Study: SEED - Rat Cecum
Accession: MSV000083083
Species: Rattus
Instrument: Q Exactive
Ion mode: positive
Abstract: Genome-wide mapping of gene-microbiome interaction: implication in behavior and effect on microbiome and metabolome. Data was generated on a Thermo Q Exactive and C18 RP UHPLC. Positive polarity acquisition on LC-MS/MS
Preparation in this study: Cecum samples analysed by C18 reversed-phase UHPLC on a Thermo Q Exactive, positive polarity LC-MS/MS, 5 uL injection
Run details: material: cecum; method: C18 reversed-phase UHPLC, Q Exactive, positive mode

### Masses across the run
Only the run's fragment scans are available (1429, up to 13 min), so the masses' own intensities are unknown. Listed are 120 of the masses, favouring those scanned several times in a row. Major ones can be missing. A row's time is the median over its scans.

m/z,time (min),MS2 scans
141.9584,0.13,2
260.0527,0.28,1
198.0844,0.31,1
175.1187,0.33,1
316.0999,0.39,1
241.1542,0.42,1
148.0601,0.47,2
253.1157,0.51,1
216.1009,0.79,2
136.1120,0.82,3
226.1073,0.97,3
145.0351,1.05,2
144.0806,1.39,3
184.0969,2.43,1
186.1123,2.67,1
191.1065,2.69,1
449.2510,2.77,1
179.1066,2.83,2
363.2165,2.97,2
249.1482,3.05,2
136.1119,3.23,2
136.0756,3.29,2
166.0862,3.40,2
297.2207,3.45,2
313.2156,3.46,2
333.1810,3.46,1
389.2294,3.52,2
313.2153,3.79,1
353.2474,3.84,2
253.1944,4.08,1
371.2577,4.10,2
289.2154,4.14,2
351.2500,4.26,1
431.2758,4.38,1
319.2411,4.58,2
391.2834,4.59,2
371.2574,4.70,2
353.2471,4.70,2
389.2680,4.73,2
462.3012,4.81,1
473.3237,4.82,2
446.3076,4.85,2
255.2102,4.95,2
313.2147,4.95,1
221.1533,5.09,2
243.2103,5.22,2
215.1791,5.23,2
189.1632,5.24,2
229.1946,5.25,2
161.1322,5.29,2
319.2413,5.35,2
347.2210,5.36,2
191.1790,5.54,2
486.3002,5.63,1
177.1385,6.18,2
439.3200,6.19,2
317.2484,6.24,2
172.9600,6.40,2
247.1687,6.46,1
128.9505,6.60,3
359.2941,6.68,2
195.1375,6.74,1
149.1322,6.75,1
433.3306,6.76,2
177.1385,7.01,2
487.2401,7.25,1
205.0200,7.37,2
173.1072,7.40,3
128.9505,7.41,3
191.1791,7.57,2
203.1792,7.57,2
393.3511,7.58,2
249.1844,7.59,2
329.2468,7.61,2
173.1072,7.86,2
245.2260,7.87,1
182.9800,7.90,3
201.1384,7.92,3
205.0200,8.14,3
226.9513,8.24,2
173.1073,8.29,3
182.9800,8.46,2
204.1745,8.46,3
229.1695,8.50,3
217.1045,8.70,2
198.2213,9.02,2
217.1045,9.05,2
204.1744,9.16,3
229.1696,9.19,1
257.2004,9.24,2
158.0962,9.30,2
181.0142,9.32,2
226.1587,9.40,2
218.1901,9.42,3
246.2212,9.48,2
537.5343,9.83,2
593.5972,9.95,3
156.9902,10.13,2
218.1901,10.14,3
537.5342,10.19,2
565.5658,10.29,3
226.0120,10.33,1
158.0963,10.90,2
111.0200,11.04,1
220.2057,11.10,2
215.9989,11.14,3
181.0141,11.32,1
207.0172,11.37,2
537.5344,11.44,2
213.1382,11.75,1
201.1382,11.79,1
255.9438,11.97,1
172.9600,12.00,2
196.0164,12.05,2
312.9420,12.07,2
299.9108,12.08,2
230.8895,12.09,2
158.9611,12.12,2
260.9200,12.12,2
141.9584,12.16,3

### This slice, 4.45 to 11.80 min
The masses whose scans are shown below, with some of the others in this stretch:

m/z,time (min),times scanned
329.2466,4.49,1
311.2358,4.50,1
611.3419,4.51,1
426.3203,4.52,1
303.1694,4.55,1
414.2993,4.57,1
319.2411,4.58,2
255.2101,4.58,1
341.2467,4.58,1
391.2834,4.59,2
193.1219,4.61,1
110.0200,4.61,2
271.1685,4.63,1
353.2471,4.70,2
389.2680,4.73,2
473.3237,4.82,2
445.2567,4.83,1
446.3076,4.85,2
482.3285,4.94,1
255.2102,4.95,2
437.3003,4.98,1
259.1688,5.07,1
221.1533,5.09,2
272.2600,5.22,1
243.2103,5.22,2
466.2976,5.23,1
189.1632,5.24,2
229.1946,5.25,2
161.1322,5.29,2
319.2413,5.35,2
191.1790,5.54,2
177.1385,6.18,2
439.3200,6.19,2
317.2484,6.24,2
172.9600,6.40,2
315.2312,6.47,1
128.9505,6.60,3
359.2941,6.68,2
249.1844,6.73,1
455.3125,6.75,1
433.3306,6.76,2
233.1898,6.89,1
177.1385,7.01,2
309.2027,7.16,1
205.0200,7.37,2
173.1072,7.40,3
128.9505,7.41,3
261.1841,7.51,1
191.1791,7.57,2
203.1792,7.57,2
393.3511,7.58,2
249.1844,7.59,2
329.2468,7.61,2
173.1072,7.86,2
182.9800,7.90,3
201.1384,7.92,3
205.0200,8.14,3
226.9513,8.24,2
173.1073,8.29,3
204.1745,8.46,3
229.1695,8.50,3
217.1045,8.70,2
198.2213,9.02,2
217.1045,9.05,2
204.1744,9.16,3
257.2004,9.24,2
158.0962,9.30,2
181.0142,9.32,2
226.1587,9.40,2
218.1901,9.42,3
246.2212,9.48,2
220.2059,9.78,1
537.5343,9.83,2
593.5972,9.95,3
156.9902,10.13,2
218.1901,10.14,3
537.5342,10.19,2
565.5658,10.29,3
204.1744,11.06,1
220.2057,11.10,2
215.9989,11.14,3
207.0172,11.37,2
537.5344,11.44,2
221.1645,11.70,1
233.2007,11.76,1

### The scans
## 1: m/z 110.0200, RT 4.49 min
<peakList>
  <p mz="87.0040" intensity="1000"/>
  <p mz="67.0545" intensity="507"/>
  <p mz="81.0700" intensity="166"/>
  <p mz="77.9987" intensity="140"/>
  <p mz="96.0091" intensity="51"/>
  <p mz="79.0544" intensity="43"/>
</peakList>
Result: Likely inorganic or metal-containing ion. This scan alone may not settle the call. Confidence 0.90.

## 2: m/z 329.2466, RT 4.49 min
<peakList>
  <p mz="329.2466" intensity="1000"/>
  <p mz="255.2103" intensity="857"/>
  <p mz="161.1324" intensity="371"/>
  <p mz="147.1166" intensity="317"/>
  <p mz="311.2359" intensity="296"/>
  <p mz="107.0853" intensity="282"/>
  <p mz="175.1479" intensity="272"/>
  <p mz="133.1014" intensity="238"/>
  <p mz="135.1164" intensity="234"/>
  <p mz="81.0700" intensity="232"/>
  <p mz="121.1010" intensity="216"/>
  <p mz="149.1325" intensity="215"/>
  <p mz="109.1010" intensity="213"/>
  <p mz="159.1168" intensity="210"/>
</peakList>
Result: Composition C22H33O2+; not identified further. Confidence 1.00. Class: Steroids and steroid derivatives.
Peaks: 81.0700 = C6H9+; 107.0853 = C8H11+; 109.1010 = C8H13+; 121.1010 = C9H13+; 133.1014 = C10H13+; 135.1164 = C10H15+; 147.1166 = C11H15+; 149.1325 = C11H17+; 159.1168 = C12H15+; 161.1324 = C12H17+; 175.1479 = C13H19+; 255.2103 = C19H27+ (C3H6O2 lost); 311.2359 = C22H31O+ (H2O lost); 329.2466 = precursor

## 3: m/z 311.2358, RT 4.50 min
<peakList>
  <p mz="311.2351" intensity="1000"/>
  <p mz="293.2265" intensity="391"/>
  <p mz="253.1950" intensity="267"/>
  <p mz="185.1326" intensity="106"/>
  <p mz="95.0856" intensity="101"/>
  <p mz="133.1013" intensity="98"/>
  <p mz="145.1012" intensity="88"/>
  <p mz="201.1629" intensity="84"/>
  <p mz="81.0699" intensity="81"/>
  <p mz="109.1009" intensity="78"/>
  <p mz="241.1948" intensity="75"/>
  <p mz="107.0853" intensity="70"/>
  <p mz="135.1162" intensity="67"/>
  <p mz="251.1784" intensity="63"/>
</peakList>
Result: Composition C22H31O+; not identified further. Confidence 0.99.
Peaks: 81.0699 = C6H9+; 95.0856 = C7H11+; 107.0853 = C8H11+; 109.1009 = C8H13+; 133.1013 = C10H13+; 135.1162 = C10H15+; 145.1012 = C11H13+; 185.1326 = C14H17+; 201.1629 = C15H21+; 241.1948 = C18H25+ (C4H6O lost); 251.1784 = C19H23+ (C3H8O lost); 253.1950 = C19H25+ (C3H6O lost); 293.2265 = C22H29+ (H2O lost); 311.2351 = precursor

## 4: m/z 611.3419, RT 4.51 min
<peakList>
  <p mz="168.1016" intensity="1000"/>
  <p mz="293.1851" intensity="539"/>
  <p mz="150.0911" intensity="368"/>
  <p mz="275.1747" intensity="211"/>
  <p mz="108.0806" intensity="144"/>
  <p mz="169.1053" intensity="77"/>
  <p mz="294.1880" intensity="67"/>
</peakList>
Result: Best ion formula, uncertain: C33H47N4O7+. Confidence 0.85. Class: Tetrapyrroles and derivatives.
Peaks: 108.0806 = C7H10N+; 150.0911 = C9H12NO+; 168.1016 = C9H14NO2+; 275.1747 = C16H23N2O2+; 293.1851 = C16H25N2O3+

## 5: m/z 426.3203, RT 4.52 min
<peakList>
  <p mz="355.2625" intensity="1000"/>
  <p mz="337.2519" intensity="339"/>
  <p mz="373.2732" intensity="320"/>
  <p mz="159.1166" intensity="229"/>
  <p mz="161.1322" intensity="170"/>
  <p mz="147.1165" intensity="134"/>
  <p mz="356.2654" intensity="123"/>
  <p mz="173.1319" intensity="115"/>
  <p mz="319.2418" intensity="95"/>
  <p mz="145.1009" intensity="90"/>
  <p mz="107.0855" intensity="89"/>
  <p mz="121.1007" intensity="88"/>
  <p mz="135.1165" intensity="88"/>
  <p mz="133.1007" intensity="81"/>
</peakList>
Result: [M+NH4]+ of C24H40O5, probably Muricholic acid, CC(CCC(=O)O)C1CCC2C3C(O)C(O)C4CC(O)CCC4(C)C3CCC12C. Confidence 0.73. Class: Steroids and steroid derivatives.
Peaks: 107.0855 = C8H11+; 121.1007 = C9H13+; 133.1007 = C10H13+; 135.1165 = C10H15+; 145.1009 = C11H13+; 147.1165 = C11H15+; 159.1166 = C12H15+; 161.1322 = C12H17+; 173.1319 = C13H17+; 337.2519 = C24H33O+; 355.2625 = C24H35O2+; 373.2732 = C24H37O3+ (2 H2O + NH3 lost)
Candidates for C24H40O5 [M+NH4]+, with the chance of each: 0.73 Muricholic acid, CC(CCC(=O)O)C1CCC2C3C(O)C(O)C4CC(O)CCC4(C)C3CCC12C; 0.05 CC(CCC(=O)O)C1CCC2C3C(O)CC4CC(O)CCC4(C)C3C(O)CC12C; 0.22 not listed

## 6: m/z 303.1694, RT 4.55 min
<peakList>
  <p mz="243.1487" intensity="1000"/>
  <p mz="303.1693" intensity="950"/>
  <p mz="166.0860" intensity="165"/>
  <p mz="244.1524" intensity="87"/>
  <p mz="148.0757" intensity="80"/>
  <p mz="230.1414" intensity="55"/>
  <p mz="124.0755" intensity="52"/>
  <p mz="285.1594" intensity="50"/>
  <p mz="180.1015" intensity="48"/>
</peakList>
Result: [M+H]+ of C17H22N2O3; a weak lead is CCC1=C(C)C(=O)NC1=Cc1[nH]c(C)c(CCC(=O)O)c1C or something close to it. Confidence 0.52. Class: Tetrapyrroles and derivatives.
Peaks: 124.0755 = C7H10NO+; 148.0757 = C9H10NO+; 166.0860 = C9H12NO2+; 180.1015 = C10H14NO2+; 243.1487 = C15H19N2O+ (C2H4O2 lost); 285.1594 = C17H21N2O2+ (H2O lost); 303.1693 = precursor
Candidates for C17H22N2O3 [M+H]+, with the chance of each: 0.29 CCC1=C(C)C(=O)NC1=Cc1[nH]c(C)c(CCC(=O)O)c1C; 0.05 CCC1=C(CC)C(=Cc2[nH]cc(CCC(=O)O)c2C)NC1=O; 0.04 CCC1=C(C)C(=O)NC1=Cc1cc(C)c(CCCC(=O)O)[nH]1; 0.62 not listed

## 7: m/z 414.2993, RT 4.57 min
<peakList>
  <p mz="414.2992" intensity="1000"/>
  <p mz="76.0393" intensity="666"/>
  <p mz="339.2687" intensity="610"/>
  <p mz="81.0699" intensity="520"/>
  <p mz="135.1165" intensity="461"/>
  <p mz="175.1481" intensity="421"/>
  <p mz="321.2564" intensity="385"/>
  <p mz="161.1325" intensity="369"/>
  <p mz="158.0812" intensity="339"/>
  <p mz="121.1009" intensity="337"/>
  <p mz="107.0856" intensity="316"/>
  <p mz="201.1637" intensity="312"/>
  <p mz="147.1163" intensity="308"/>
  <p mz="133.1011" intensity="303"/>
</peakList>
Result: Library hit: Glycoursodeoxycholic acid; C26H43NO5; [M+H-2H2O]+; CC(CCC(=O)NCC(=O)O)C1CCC2C3C(O)CC4CC(O)CCC4(C)C3CCC12C. Compound class: Lipids and lipid-like molecules > Steroids and steroid derivatives.
Peaks: 76.0393 = C2H6NO2+; 81.0699 = C6H9+; 107.0856 = C8H11+; 121.1009 = C9H13+; 133.1011 = C10H13+; 135.1165 = C10H15+; 147.1163 = C11H15+; 158.0812 = C7H12NO3+; 161.1325 = C12H17+; 175.1481 = C13H19+; 201.1637 = C15H21+; 321.2564 = C24H33+ (C2H7NO3 lost); 339.2687 = C24H35O+ (C2H5NO2 lost); 414.2992 = precursor

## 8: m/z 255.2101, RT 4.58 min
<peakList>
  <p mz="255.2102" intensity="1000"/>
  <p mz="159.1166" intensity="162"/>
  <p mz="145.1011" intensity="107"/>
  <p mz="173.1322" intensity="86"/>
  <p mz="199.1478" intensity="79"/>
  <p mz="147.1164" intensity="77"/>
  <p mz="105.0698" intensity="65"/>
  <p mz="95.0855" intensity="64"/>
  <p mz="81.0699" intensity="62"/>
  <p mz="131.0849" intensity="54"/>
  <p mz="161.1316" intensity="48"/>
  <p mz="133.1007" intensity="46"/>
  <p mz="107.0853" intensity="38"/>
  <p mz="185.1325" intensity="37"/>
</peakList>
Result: Composition C19H27+; not identified further. Confidence 1.00.
Peaks: 81.0699 = C6H9+; 95.0855 = C7H11+; 105.0698 = C8H9+; 107.0853 = C8H11+; 131.0849 = C10H11+; 133.1007 = C10H13+; 145.1011 = C11H13+; 147.1164 = C11H15+; 159.1166 = C12H15+ (C7H12 lost); 161.1316 = C12H17+ (C7H10 lost); 173.1322 = C13H17+ (C6H10 lost); 185.1325 = C14H17+ (C5H10 lost); 199.1478 = C15H19+ (C4H8 lost); 255.2102 = precursor

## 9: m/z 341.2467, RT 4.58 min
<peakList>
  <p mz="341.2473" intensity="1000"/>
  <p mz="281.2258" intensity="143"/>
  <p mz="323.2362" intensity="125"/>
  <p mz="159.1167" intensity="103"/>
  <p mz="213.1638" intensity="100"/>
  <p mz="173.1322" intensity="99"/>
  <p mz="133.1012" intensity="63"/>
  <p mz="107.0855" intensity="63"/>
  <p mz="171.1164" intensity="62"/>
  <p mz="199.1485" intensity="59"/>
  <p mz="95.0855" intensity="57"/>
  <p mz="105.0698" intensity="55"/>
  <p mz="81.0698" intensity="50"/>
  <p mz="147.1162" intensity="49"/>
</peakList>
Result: Composition C23H33O2+; not identified further. Confidence 1.00.
Peaks: 81.0698 = C6H9+; 95.0855 = C7H11+; 105.0698 = C8H9+; 107.0855 = C8H11+; 133.1012 = C10H13+; 147.1162 = C11H15+; 159.1167 = C12H15+; 171.1164 = C13H15+; 173.1322 = C13H17+; 199.1485 = C15H19+; 213.1638 = C16H21+; 281.2258 = C21H29+ (C2H4O2 lost); 323.2362 = C23H31O+ (H2O lost); 341.2473 = precursor
Candidates for C23H36O4 [M+H-2H2O]+, with the chance of each: 0.17 Nor-3k, 7a-COOH, CC(CC(=O)O)C1CCC2C3C(O)CC4CC(=O)CCC4(C)C3CCC12C; 0.83 not listed

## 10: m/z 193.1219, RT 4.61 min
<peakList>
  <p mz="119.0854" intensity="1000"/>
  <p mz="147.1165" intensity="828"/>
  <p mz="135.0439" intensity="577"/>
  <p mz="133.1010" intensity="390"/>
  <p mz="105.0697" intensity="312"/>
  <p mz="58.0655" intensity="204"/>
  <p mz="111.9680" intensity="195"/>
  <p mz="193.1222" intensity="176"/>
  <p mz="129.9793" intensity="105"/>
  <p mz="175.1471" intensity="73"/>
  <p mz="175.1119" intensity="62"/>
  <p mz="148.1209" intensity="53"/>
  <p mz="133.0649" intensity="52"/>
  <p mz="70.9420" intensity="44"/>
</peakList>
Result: Composition C12H17O2+; not identified further. Confidence 1.00.
Peaks: 105.0697 = C8H9+ (C4H8O2 lost); 119.0854 = C9H11+ (C3H6O2 lost); 133.0649 = C9H9O+ (C3H8O lost); 133.1010 = C10H13+ (C2H4O2 lost); 135.0439 = C8H7O2+ (C4H10 lost); 147.1165 = C11H15+ (CH2O2 lost); 175.1119 = C12H15O+ (H2O lost); 193.1222 = precursor

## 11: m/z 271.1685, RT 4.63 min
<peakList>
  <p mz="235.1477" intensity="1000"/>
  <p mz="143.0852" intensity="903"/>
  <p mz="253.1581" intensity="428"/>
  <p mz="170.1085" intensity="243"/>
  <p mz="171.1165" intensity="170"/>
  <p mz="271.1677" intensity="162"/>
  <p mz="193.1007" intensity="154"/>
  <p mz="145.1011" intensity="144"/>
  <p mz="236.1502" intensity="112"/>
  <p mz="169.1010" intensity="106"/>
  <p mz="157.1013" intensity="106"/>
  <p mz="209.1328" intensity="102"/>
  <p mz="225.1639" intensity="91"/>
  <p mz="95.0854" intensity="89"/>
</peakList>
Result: Composition C18H23O2+; not identified further. Confidence 0.99.
Peaks: 95.0854 = C7H11+; 143.0852 = C11H11+; 145.1011 = C11H13+; 157.1013 = C12H13+; 169.1010 = C13H13+; 170.1085 = C13H14+•; 171.1165 = C13H15+; 193.1007 = C15H13+; 209.1328 = C16H17+ (C2H6O2 lost); 225.1639 = C17H21+ (CH2O2 lost); 235.1477 = C18H19+ (2 H2O lost); 253.1581 = C18H21O+ (H2O lost); 271.1677 = precursor

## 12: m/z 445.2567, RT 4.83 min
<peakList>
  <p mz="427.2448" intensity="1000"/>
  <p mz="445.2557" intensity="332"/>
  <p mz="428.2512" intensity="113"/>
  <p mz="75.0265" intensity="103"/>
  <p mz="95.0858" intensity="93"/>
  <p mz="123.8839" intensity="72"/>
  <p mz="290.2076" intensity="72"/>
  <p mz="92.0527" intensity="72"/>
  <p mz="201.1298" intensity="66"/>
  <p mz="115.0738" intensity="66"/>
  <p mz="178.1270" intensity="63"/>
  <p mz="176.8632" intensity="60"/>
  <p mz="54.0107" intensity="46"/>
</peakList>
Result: C24H38NaO6+; most likely C24H38O6 as [M+Na]+. No structure assigned. Confidence 0.92.
Peaks: 95.0858 = C7H11+; 427.2448 = C24H36NaO5+ (H2O lost); 445.2557 = precursor

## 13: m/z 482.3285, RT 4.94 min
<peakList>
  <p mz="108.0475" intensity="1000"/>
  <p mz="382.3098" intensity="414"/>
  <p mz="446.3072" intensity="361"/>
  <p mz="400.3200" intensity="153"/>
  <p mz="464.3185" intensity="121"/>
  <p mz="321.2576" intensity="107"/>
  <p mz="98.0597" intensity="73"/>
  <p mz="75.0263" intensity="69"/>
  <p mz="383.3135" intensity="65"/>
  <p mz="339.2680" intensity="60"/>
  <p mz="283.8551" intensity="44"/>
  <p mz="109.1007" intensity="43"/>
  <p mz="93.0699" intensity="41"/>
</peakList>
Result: C27H48NO4S+; most likely C27H47NO4S as [M+H]+. No structure assigned. Confidence 0.90. Class: Steroids and steroid derivatives.
Peaks: 75.0263 = C3H7S+; 93.0699 = C7H9+; 98.0597 = C5H8NO+; 108.0475 = C3H10NOS+; 109.1007 = C8H13+; 321.2576 = C24H33+; 339.2680 = C24H35O+; 382.3098 = C26H40NO+; 400.3200 = C26H42NO2+; 446.3072 = C27H44NO2S+ (2 H2O lost); 464.3185 = C27H46NO3S+ (H2O lost)
Candidates for C27H47NO4S [M+H]+, with the chance of each: 0.13 CC(CCC(=O)NCCS(C)=O)C1CCC2C3C(O)CC4CC(O)CCC4(C)C3CCC12C; 0.11 CC(CCC(=O)NCCS(C)=O)C1CCC2C3CCC4CC(O)CCC4(C)C3CC(O)C12C; 0.06 CC(CCC(=O)NCCS(C)=O)C1CCC2C3CC(O)C4CC(O)CCC4(C)C3CCC12C (in silico); 0.70 not listed

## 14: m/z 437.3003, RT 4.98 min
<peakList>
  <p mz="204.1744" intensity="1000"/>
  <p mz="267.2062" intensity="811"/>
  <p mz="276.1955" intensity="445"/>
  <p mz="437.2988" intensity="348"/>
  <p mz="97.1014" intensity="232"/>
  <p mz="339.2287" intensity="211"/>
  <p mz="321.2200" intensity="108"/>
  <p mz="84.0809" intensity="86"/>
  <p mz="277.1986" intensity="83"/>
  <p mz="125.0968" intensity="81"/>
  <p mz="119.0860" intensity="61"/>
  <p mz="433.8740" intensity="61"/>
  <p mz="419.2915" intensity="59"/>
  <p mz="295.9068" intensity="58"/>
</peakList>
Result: Composition C24H41N2O5+; not identified further. Confidence 0.93.
Peaks: 84.0809 = C5H10N+; 97.1014 = C7H13+; 119.0860 = C9H11+; 125.0968 = C8H13O+; 204.1744 = C14H22N+; 267.2062 = C15H27N2O2+; 276.1955 = C17H26NO2+; 321.2200 = C23H29O+; 437.2988 = precursor

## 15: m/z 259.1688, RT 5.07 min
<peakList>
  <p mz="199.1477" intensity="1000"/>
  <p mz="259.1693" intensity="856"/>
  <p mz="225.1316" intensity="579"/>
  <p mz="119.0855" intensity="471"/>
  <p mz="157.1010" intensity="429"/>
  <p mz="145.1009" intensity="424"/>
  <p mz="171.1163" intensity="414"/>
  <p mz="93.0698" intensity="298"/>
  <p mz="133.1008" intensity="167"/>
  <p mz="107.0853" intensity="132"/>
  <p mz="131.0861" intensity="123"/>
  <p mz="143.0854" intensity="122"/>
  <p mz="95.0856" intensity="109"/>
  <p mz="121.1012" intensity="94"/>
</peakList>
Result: Composition C17H23O2+; not identified further. Confidence 1.00.
Peaks: 93.0698 = C7H9+; 95.0856 = C7H11+; 107.0853 = C8H11+; 119.0855 = C9H11+; 121.1012 = C9H13+; 131.0861 = C10H11+; 133.1008 = C10H13+; 143.0854 = C11H11+; 145.1009 = C11H13+; 157.1010 = C12H13+; 171.1163 = C13H15+ (C4H8O2 lost); 199.1477 = C15H19+ (C2H4O2 lost); 259.1693 = precursor

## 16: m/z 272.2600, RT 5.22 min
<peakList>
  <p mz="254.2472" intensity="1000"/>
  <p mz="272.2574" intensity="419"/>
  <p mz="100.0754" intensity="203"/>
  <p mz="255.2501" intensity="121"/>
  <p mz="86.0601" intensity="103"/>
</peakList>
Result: By mass alone: 100.0754 C5H10NO+, 86.0601 C4H8NO+.

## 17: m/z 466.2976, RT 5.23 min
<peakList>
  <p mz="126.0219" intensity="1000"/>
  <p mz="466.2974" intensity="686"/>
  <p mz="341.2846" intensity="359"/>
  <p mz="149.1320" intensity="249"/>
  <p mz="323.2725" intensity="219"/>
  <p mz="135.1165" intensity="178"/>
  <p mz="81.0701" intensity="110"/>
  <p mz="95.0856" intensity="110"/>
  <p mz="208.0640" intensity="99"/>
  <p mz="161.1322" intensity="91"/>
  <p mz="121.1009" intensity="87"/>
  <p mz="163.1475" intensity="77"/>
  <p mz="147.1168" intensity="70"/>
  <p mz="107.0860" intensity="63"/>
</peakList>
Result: Composition C26H44NO4S+; not identified further. Confidence 1.00.
Peaks: 81.0701 = C6H9+; 95.0856 = C7H11+; 107.0860 = C8H11+; 121.1009 = C9H13+; 126.0219 = C2H8NO3S+; 135.1165 = C10H15+; 147.1168 = C11H15+; 149.1320 = C11H17+; 161.1322 = C12H17+; 163.1475 = C12H19+; 208.0640 = C7H14NO4S+; 323.2725 = C24H35+; 341.2846 = C24H37O+; 466.2974 = precursor

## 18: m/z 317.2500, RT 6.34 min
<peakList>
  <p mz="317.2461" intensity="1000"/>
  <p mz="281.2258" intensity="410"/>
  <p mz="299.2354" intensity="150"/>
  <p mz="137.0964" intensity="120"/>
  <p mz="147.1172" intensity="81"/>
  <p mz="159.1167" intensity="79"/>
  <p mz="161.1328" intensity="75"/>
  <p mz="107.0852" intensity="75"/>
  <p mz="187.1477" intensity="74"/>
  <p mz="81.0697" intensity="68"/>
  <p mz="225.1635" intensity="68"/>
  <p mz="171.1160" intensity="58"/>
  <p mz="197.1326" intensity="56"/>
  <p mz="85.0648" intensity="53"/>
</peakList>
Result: By mass alone: 107.0852 C8H11+, 85.0648 C5H9O+, 81.0697 C6H9+.

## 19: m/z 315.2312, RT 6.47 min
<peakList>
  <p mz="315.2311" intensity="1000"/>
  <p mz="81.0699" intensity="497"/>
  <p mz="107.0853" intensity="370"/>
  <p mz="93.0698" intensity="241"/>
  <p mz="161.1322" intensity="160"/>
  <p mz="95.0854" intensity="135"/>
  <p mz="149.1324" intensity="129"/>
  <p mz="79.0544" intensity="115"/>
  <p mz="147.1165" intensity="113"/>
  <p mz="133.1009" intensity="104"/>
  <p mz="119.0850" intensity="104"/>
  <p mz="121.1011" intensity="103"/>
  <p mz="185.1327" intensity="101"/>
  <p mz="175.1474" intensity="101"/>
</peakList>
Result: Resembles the [M+H-H2O]+ spectrum of Androsterone (CC12CCC3C(CCC4CC(O)CCC43C)C1CCC2=O, m/z 273.2213); the precursor differs by +C2H2O. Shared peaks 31, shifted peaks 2. Ion formula C21H31O2+. The formula is firmer than the structure.
Peaks: 79.0544 = C6H7+; 81.0699 = C6H9+; 93.0698 = C7H9+; 95.0854 = C7H11+; 107.0853 = C8H11+; 119.0850 = C9H11+; 121.1011 = C9H13+; 133.1009 = C10H13+; 147.1165 = C11H15+; 149.1324 = C11H17+; 161.1322 = C12H17+; 175.1474 = C13H19+; 185.1327 = C14H17+; 315.2311 = precursor

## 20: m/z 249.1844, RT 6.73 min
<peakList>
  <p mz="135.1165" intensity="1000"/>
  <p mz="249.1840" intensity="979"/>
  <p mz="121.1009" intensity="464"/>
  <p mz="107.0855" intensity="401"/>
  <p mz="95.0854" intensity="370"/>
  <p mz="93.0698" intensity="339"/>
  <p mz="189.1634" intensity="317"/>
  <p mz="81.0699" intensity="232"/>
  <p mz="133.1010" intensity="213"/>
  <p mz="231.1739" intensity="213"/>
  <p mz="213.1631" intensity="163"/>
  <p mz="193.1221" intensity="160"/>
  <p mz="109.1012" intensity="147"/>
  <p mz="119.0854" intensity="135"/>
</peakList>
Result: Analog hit: FA 18:3;O | [M+H-H2O]+ | delta -28.0313 | -C2H4. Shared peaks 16, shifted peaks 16. Ion formula C16H25O2+. The scaffold is a hypothesis.
Peaks: 81.0699 = C6H9+; 93.0698 = C7H9+; 95.0854 = C7H11+; 107.0855 = C8H11+; 109.1012 = C8H13+; 119.0854 = C9H11+; 121.1009 = C9H13+; 133.1010 = C10H13+; 135.1165 = C10H15+; 189.1634 = C14H21+ (C2H4O2 lost); 193.1221 = C12H17O2+ (C4H8 lost); 213.1631 = C16H21+ (2 H2O lost); 231.1739 = C16H23O+ (H2O lost); 249.1840 = precursor

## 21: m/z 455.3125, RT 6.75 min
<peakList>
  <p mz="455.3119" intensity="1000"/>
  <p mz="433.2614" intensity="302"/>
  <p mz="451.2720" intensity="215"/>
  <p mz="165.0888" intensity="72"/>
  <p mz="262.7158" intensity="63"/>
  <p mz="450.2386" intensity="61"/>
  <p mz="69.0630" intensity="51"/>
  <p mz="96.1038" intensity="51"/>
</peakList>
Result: Composition C27H44NaO4+; not identified further. Another ion of the same compound would help confirm this.

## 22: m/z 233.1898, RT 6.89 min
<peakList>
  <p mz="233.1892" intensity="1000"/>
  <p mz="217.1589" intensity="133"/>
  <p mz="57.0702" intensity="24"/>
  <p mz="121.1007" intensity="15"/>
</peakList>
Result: Composition C16H25O+; not identified further. Confidence 0.92.
Peaks: 57.0702 = C4H9+; 121.1007 = C9H13+; 217.1589 = C15H21O+ (CH4 lost); 233.1892 = precursor

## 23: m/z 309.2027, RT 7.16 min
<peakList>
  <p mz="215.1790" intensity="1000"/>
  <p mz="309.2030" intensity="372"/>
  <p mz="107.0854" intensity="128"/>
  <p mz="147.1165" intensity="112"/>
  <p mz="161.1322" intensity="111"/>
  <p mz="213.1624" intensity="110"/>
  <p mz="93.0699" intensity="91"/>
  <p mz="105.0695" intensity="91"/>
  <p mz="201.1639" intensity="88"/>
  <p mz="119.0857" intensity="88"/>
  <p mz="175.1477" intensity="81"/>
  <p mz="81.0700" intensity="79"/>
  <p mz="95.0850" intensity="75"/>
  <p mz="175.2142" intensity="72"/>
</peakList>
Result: Ranked ion formulas (unconfirmed): C16H30NaO4+ 0.09. By mass alone: 107.0854 C8H11+, 105.0695 C8H9+, 95.0850 C7H11+, 93.0699 C7H9+, 81.0700 C6H9+.

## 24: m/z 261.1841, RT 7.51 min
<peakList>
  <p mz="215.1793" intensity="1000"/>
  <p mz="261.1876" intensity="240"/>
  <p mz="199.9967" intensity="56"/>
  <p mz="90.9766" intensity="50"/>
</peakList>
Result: C17H25O2+; most likely C17H24O2 as [M+H]+. No structure assigned. Confidence 0.71.
Peaks: 215.1793 = C16H23+ (CH2O2 lost); 261.1876 = precursor

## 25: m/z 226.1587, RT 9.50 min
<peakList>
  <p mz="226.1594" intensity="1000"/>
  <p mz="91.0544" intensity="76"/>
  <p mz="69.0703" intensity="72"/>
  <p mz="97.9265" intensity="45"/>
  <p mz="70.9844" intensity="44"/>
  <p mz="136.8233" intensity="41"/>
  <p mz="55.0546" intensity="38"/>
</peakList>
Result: Composition C16H20N+; not identified further. Confidence 0.95.
Peaks: 55.0546 = C4H7+; 69.0703 = C5H9+; 91.0544 = C7H7+; 226.1594 = precursor

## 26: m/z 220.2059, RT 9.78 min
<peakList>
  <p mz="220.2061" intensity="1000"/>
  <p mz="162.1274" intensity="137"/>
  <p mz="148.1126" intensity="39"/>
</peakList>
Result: Composition C15H26N+; not identified further. Confidence 1.00.
Peaks: 148.1126 = C10H14N+ (C5H12 lost); 162.1274 = C11H16N+ (C4H10 lost); 220.2061 = precursor

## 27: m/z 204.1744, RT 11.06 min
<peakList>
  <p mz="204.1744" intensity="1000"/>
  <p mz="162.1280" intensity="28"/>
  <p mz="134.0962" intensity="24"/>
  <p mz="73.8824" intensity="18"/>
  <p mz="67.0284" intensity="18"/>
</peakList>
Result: Composition C14H22N+; not identified further. Confidence 0.96.
Peaks: 134.0962 = C9H12N+ (C5H10 lost); 162.1280 = C11H16N+ (C3H6 lost); 204.1744 = precursor

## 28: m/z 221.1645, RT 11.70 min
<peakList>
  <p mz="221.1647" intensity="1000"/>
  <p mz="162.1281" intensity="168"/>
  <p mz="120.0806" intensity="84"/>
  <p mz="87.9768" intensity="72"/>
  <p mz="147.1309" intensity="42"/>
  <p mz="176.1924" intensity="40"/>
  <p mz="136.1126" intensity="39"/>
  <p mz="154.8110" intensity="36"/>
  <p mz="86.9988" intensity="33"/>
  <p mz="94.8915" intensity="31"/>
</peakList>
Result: Composition C13H21N2O+; not identified further. Confidence 0.96.
Peaks: 120.0806 = C8H10N+; 136.1126 = C9H14N+ (C4H7NO lost); 162.1281 = C11H16N+ (C2H5NO lost); 221.1647 = precursor

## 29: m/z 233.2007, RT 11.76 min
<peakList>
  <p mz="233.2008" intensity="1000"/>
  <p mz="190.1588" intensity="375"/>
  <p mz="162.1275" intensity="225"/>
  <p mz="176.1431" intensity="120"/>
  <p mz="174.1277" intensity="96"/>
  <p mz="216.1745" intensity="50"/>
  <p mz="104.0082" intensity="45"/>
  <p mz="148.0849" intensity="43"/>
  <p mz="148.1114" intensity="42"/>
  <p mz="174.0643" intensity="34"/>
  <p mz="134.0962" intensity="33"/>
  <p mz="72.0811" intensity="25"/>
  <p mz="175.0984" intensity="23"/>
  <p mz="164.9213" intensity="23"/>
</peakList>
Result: C15H25N2+; most likely C15H24N2 as [M+H]+. No structure assigned. Confidence 0.85.
Peaks: 72.0811 = C4H10N+; 134.0962 = C9H12N+ (C6H13N lost); 148.1114 = C10H14N+ (C5H11N lost); 162.1275 = C11H16N+ (C4H9N lost); 174.1277 = C12H16N+ (C3H9N lost); 176.1431 = C12H18N+ (C3H7N lost); 190.1588 = C13H20N+ (C2H5N lost); 216.1745 = C15H22N+ (NH3 lost); 233.2008 = precursor

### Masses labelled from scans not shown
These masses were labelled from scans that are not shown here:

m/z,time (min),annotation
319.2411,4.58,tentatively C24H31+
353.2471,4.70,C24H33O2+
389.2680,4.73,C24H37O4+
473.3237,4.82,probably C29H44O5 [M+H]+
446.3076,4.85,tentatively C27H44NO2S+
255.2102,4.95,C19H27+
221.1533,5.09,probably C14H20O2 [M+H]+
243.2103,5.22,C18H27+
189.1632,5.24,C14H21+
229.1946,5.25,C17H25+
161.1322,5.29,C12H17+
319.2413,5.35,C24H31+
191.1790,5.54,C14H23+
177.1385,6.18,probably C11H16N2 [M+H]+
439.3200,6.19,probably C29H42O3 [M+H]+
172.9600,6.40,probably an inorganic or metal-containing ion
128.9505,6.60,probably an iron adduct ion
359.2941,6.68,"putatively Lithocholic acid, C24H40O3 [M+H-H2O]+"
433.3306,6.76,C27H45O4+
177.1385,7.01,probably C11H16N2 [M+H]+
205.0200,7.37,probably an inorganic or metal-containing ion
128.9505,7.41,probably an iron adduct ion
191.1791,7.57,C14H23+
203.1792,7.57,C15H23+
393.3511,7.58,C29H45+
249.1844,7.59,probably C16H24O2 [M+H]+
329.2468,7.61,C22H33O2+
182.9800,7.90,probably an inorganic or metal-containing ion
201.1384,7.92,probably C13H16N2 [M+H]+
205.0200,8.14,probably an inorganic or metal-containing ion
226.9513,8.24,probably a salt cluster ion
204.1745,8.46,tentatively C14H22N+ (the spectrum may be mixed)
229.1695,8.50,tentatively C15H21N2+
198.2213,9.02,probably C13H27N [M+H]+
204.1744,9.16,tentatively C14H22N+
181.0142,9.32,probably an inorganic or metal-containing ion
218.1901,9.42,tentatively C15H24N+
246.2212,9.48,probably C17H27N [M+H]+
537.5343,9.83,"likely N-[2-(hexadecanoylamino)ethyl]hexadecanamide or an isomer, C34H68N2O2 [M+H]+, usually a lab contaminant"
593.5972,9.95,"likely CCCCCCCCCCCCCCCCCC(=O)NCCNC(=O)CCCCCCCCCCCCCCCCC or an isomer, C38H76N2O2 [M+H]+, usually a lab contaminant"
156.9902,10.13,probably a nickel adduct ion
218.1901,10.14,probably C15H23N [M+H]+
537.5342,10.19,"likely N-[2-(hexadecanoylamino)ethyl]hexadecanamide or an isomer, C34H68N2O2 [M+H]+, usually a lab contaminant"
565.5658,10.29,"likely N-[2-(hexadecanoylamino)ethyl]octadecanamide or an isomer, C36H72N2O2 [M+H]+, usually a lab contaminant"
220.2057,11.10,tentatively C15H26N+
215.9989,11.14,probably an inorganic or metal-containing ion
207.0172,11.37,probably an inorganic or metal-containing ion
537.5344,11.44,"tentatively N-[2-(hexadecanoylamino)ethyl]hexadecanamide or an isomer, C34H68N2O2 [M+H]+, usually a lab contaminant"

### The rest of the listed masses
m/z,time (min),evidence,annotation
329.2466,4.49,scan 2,C22H33O2+
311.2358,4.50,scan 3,C22H31O+
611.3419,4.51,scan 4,tentatively C33H47N4O7+
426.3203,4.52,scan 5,"likely Muricholic acid, C24H40O5 [M+NH4]+"
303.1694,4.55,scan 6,"tentatively CCC1=C(C)C(=O)NC1=Cc1[nH]c(C)c(CCC(=O)O)c1C or an isomer, C17H22N2O3 [M+H]+"
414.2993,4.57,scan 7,"putatively Glycoursodeoxycholic acid, C26H43NO5 [M+H-2H2O]+"
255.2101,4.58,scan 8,C19H27+
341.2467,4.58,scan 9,C23H33O2+
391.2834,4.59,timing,probably [M+H-H2O]+ of the molecule that gives 426.3203 (likely Muricholic acid)
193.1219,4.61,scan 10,C12H17O2+
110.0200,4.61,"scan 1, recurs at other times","probably an inorganic or metal-containing ion (perhaps background, or a peak's tail)"
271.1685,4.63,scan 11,C18H23O2+
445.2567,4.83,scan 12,probably C24H38O6 [M+Na]+
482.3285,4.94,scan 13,probably C27H47NO4S [M+H]+
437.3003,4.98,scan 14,C24H41N2O5+
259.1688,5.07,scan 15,C17H23O2+
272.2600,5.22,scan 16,unknown
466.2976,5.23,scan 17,C26H44NO4S+
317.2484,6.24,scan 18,unknown
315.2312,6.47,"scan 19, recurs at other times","C21H31O2+ (perhaps background, or a peak's tail)"
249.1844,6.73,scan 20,C16H25O2+
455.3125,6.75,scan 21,probably C27H44NaO4+
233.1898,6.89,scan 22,C16H25O+
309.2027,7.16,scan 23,unknown
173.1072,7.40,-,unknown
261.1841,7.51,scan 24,probably C17H24O2 [M+H]+
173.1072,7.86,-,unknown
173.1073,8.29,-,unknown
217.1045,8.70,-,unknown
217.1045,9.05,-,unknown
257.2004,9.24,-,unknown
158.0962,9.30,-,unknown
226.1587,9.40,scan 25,C16H20N+
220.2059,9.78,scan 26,C15H26N+
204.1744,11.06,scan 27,C14H22N+
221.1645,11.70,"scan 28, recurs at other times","C13H21N2O+ (perhaps background, or a peak's tail)"
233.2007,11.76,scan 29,probably C15H24N2 [M+H]+

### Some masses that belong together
- At 4.52 min, 2 masses probably come from one molecule, likely Muricholic acid (C24H40O5): 426.3203 [M+NH4]+ and 391.2834 [M+H-H2O]+.